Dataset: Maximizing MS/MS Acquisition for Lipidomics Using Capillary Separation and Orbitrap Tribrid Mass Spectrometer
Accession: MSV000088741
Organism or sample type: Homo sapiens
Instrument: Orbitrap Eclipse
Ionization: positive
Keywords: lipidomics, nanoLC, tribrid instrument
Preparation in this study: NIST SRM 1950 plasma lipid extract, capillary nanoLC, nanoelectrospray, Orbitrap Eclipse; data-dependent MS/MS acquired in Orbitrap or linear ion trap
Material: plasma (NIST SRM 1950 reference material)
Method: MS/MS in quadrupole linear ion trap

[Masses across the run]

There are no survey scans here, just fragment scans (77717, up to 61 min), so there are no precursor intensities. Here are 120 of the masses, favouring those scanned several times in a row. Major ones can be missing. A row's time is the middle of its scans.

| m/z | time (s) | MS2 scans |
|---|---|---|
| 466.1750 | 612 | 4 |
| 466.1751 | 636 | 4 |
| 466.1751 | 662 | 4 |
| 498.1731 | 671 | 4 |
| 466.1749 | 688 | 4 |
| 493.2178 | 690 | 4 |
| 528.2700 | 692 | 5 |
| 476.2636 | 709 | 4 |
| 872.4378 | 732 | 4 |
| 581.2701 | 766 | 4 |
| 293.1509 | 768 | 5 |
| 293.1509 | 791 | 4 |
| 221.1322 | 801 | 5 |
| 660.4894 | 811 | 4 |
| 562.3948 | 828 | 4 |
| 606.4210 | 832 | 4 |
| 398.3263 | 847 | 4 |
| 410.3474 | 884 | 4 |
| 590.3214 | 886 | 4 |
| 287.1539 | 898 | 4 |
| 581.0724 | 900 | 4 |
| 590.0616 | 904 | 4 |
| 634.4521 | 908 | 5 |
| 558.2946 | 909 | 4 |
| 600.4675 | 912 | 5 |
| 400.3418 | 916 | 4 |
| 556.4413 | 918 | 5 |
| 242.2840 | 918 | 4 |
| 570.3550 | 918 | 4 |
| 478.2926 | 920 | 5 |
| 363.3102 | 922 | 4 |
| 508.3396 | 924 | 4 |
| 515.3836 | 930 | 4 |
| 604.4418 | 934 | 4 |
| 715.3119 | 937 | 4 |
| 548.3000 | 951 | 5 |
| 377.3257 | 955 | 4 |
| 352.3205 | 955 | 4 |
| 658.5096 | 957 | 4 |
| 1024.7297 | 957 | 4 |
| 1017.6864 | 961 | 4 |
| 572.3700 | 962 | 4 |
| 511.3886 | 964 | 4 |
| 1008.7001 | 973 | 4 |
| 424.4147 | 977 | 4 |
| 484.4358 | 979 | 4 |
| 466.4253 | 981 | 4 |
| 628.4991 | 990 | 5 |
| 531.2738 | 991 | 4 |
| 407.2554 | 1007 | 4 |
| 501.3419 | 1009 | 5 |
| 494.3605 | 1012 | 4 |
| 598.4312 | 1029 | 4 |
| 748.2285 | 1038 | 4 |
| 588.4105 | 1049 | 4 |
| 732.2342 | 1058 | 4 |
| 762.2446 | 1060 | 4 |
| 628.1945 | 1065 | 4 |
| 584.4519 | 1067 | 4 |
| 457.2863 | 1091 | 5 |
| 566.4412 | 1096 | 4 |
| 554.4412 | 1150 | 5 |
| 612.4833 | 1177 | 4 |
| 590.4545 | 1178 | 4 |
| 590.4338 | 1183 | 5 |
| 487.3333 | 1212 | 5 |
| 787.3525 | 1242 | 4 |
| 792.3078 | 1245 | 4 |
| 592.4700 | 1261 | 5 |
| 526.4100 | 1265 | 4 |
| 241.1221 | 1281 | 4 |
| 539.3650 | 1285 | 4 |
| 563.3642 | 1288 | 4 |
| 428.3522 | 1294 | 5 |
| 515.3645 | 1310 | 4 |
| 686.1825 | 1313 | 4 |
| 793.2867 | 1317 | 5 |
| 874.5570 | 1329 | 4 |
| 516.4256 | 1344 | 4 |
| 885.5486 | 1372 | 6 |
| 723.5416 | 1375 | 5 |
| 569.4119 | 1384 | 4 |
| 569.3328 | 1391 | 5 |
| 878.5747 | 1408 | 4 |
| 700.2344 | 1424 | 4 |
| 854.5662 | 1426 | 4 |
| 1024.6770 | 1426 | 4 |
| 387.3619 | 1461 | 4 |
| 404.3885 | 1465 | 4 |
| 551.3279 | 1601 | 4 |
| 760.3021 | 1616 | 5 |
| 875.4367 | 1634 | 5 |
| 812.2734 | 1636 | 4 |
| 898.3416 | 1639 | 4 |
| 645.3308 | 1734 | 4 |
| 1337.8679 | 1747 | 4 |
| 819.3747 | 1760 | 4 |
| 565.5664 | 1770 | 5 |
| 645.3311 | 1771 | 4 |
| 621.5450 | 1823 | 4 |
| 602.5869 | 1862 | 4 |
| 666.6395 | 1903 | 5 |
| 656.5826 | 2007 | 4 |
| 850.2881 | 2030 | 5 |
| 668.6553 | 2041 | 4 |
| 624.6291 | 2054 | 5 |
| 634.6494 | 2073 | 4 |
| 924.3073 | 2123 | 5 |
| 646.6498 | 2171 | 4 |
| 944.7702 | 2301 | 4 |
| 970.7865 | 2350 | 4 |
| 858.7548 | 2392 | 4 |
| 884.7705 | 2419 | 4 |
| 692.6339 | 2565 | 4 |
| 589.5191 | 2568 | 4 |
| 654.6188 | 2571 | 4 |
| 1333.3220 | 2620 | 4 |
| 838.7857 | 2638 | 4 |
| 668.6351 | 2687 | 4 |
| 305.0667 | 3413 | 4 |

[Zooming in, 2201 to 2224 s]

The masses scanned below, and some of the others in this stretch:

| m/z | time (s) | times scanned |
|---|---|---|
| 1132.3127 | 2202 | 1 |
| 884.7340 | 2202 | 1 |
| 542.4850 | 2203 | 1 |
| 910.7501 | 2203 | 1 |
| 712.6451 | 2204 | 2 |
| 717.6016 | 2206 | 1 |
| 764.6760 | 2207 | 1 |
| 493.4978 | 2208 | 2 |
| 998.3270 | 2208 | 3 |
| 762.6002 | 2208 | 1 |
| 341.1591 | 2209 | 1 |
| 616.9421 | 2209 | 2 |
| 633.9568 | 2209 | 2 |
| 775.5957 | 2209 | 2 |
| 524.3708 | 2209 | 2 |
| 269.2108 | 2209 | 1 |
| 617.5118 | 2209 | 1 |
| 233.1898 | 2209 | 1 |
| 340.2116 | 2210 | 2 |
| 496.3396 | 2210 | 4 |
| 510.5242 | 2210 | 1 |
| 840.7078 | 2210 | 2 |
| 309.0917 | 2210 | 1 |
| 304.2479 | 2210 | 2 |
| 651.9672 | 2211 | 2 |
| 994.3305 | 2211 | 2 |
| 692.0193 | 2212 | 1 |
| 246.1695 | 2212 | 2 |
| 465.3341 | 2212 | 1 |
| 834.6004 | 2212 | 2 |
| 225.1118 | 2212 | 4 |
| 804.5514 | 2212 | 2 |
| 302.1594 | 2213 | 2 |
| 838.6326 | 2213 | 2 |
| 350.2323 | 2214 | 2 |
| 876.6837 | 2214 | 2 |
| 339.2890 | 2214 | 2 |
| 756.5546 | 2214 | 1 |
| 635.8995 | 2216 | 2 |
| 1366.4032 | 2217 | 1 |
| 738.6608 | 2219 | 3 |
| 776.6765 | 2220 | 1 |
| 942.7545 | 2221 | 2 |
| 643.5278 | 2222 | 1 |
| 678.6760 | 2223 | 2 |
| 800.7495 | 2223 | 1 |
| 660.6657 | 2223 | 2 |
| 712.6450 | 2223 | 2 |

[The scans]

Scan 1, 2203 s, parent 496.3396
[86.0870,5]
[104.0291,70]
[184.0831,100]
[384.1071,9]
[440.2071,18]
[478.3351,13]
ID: Composition C24H51NO7P+; not identified further. A better scan would help confirm this.

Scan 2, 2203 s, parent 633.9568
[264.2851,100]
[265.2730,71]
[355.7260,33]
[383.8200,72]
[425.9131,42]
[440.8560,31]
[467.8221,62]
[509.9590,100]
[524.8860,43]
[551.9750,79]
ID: Reads as inorganic or metal-containing ion. (p = 0.65)

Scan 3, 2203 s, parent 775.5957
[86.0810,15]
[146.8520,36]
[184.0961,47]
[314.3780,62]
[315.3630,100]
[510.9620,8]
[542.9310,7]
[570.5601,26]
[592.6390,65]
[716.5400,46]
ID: Tentative composition C42H84N2O8P+.

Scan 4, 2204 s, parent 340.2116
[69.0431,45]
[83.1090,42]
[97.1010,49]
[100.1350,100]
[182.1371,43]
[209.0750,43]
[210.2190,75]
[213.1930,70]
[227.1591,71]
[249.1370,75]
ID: Unassigned.

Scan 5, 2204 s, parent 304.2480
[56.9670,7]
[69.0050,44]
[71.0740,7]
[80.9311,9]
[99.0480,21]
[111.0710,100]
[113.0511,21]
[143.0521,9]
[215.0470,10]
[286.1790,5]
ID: Tentative composition C16H34NO4+. Another ion of the same compound would help confirm this. Some main peaks are unassigned, so the spectrum may be mixed.

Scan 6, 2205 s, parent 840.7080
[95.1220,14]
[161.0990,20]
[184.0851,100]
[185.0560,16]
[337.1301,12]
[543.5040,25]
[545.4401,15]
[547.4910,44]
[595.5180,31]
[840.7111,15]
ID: Tentative composition C53H94NO6+. Some main peaks are unassigned, so the spectrum may be mixed.

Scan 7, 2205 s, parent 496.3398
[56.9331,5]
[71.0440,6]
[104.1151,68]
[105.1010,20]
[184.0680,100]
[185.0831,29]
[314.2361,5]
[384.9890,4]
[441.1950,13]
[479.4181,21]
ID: Tentative composition C24H51NO7P+. Some main peaks are unassigned, so the spectrum may be mixed.

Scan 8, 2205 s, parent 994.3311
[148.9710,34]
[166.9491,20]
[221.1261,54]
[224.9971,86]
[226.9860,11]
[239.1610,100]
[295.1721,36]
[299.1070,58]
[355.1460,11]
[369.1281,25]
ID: Reads as siloxane background ion. A better scan would help confirm this. (p = 0.93)

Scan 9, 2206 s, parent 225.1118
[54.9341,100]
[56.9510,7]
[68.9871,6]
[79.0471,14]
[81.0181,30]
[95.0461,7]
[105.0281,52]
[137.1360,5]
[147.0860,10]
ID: Composition C12H17O4+; not identified further. A better scan would help confirm this.

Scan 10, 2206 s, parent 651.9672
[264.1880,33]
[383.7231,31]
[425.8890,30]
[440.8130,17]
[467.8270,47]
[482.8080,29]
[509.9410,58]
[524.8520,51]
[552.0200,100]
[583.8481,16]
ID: Reads as inorganic or metal-containing ion. (p = 0.65)

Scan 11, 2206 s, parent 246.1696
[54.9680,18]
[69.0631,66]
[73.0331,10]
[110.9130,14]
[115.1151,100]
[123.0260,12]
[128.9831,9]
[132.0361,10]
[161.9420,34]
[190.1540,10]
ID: Tentative composition C12H24NO4+. Some main peaks are unassigned, so the spectrum may be mixed.

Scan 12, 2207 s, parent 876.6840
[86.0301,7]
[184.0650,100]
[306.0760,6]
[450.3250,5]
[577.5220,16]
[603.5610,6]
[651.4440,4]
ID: A weak lead: PC O-44:6, C52H94NO7P, [M+H]+. A better scan would help confirm this. (p = 0.69).
Annotated peaks: m/z 577.5220 C40H67NO+•

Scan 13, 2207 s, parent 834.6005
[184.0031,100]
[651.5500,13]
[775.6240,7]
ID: A weak lead: PC 40:6, C48H84NO8P, [M+H]+. (p = 0.64).
Annotated peaks: m/z 651.5500 C47H71O+

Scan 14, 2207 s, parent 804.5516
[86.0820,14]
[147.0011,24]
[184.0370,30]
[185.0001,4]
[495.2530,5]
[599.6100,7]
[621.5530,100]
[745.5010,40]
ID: Composition C44H80NNaO8P+; not identified further. A better scan would help confirm this.

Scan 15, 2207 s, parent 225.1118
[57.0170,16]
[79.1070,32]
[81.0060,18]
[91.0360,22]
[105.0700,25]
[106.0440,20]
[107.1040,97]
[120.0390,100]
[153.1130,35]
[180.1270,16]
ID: Tentative composition C12H17O4+. A better scan would help confirm this. Some main peaks are unassigned, so the spectrum may be mixed.

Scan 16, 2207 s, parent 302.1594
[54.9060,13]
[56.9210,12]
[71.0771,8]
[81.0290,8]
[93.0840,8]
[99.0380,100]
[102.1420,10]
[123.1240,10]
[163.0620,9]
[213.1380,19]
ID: Composition C14H24NO6+; not identified further. A better scan would help confirm this. Some main peaks are unassigned, so the spectrum may be mixed.

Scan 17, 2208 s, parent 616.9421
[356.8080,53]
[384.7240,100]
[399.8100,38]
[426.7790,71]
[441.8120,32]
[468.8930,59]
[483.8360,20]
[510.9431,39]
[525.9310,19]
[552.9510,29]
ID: Reads as inorganic or metal-containing ion. (p = 0.65)

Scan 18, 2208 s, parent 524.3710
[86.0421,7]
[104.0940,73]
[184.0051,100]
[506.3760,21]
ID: Composition C26H55NO7P+; not identified further. A better scan would help confirm this. Some main peaks are unassigned, so the spectrum may be mixed.

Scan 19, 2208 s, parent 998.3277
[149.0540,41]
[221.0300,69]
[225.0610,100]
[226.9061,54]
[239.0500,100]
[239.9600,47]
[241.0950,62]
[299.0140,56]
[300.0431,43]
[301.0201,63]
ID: Reads as siloxane background ion. A better scan would help confirm this. (p = 0.93)

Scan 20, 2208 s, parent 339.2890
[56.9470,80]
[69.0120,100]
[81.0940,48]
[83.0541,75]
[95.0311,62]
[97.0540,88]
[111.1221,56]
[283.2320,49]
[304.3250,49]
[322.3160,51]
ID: No confident match or formula.

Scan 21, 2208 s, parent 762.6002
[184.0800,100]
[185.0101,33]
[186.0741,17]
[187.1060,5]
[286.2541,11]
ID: Tentative composition C42H85NO8P+. A better scan would help confirm this.

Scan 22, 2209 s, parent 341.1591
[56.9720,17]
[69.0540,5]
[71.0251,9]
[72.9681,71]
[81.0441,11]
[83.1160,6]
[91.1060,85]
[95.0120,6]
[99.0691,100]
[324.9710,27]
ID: No annotation.

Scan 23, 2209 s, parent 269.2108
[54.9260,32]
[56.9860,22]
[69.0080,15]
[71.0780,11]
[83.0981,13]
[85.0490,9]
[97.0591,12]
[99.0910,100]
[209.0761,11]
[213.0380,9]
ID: Tentative composition C16H29O3+. Another ion of the same compound would help confirm this. Some main peaks are unassigned, so the spectrum may be mixed.

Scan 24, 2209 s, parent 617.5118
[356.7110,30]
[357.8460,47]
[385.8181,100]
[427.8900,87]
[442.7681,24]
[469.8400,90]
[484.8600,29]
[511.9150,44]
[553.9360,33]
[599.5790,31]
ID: Reads as inorganic or metal-containing ion. (p = 0.65)

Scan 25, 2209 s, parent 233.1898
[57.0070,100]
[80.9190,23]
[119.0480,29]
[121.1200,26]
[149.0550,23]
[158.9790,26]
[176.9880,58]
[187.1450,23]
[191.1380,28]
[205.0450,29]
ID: Unknown.

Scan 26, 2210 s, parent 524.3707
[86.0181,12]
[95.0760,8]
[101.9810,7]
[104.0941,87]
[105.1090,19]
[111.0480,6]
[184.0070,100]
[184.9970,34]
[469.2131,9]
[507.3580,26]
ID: Tentative composition C26H55NO7P+. Some main peaks are unassigned, so the spectrum may be mixed.

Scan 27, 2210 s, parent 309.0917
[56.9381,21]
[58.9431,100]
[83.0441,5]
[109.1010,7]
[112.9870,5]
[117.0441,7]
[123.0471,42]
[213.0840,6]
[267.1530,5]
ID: Unassigned.

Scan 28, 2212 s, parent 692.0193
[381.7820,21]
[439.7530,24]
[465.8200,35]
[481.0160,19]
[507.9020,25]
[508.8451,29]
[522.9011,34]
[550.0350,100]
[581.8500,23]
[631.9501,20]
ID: Reads as inorganic or metal-containing ion. (p = 0.65)

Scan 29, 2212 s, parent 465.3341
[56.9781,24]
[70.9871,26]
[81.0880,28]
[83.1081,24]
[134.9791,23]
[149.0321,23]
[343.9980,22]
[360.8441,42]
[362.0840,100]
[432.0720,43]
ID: Unassigned.

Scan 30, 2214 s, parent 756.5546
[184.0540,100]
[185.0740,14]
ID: Composition C42H79NO8P+; not identified further. A better scan would help confirm this. Some main peaks are unassigned, so the spectrum may be mixed.

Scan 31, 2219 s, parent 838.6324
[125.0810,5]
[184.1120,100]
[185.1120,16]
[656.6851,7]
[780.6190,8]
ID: Ion C48H89NO8P+, likely [M+H]+ of C48H88NO8P; structure open. (p = 0.74).
Annotated peaks: m/z 184.1120 C13H14N+

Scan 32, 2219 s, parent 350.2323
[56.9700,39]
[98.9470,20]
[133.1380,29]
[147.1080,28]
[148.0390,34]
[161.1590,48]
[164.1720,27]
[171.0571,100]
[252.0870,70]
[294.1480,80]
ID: Tentative composition C20H32NO4+. Some main peaks are unassigned, so the spectrum may be mixed.

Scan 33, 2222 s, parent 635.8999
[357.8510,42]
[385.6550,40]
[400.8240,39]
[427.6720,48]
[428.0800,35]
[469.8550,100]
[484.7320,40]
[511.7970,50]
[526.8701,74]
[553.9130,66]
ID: Reads as inorganic or metal-containing ion. (p = 0.65)

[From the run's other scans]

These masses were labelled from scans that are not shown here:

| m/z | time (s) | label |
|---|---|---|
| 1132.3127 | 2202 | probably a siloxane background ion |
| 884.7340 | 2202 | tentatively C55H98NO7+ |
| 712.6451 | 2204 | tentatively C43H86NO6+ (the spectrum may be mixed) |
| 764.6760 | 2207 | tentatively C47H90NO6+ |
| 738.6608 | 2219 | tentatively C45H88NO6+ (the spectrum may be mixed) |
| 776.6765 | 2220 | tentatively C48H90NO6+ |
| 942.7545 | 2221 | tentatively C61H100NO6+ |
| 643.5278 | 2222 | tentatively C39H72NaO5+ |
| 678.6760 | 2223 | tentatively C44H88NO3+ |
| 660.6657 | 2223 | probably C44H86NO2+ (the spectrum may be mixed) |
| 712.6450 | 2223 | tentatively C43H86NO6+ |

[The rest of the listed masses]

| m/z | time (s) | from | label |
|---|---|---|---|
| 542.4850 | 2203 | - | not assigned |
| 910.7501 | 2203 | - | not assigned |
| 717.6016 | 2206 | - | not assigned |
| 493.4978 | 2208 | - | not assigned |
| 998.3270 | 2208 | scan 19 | probably a siloxane background ion |
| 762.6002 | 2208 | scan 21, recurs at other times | tentatively C42H85NO8P+ (perhaps background, or a peak's tail) |
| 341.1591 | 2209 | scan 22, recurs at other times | not assigned (perhaps background, or a peak's tail) |
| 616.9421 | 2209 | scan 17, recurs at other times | probably an inorganic or metal-containing ion (perhaps background, or a peak's tail) |
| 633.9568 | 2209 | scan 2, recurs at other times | probably an inorganic or metal-containing ion (perhaps background, or a peak's tail) |
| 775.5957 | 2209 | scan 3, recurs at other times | tentatively C42H84N2O8P+ (perhaps background, or a peak's tail) |
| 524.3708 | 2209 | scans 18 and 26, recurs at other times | probably C26H55NO7P+ (the spectrum may be mixed) (perhaps background, or a peak's tail) |
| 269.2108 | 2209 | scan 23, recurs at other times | tentatively C16H29O3+ (the spectrum may be mixed) (perhaps background, or a peak's tail) |
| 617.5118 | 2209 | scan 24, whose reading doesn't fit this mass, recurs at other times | not assigned (perhaps background, or a peak's tail) |
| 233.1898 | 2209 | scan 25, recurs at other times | not assigned (perhaps background, or a peak's tail) |
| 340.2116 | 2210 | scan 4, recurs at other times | not assigned (perhaps background, or a peak's tail) |
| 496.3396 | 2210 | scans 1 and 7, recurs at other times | probably C24H51NO7P+ (perhaps background, or a peak's tail) |
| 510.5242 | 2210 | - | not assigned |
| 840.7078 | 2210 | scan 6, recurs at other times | tentatively C53H94NO6+ (the spectrum may be mixed) (perhaps background, or a peak's tail) |
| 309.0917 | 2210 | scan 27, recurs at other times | not assigned (perhaps background, or a peak's tail) |
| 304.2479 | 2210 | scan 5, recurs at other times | tentatively C16H34NO4+ (the spectrum may be mixed) (perhaps background, or a peak's tail) |
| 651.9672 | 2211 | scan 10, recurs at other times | probably an inorganic or metal-containing ion (perhaps background, or a peak's tail) |
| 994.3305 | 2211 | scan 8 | probably a siloxane background ion |
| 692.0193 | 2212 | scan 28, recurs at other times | probably an inorganic or metal-containing ion (perhaps background, or a peak's tail) |
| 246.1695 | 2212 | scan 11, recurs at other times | tentatively C12H24NO4+ (the spectrum may be mixed) (perhaps background, or a peak's tail) |
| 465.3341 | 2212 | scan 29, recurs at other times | not assigned (perhaps background, or a peak's tail) |
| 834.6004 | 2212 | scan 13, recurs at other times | tentatively PC 40:6, C48H84NO8P [M+H]+ (perhaps background, or a peak's tail) |
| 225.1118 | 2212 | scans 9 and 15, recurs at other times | probably C12H17O4+ (perhaps background, or a peak's tail) |
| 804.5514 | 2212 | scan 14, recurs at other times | probably C44H80NNaO8P+ (perhaps background, or a peak's tail) |
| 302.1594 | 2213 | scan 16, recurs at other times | probably C14H24NO6+ (the spectrum may be mixed) (perhaps background, or a peak's tail) |
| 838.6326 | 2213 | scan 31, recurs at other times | probably C48H88NO8P [M+H]+ (perhaps background, or a peak's tail) |
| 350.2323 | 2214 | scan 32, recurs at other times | tentatively C20H32NO4+ (the spectrum may be mixed) (perhaps background, or a peak's tail) |
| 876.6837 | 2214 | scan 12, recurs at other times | tentatively PC O-44:6, C52H94NO7P [M+H]+ (perhaps background, or a peak's tail) |
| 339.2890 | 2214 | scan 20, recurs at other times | not assigned (perhaps background, or a peak's tail) |
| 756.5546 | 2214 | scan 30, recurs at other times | probably C42H79NO8P+ (the spectrum may be mixed) (perhaps background, or a peak's tail) |
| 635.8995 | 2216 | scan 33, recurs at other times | probably an inorganic or metal-containing ion (perhaps background, or a peak's tail) |
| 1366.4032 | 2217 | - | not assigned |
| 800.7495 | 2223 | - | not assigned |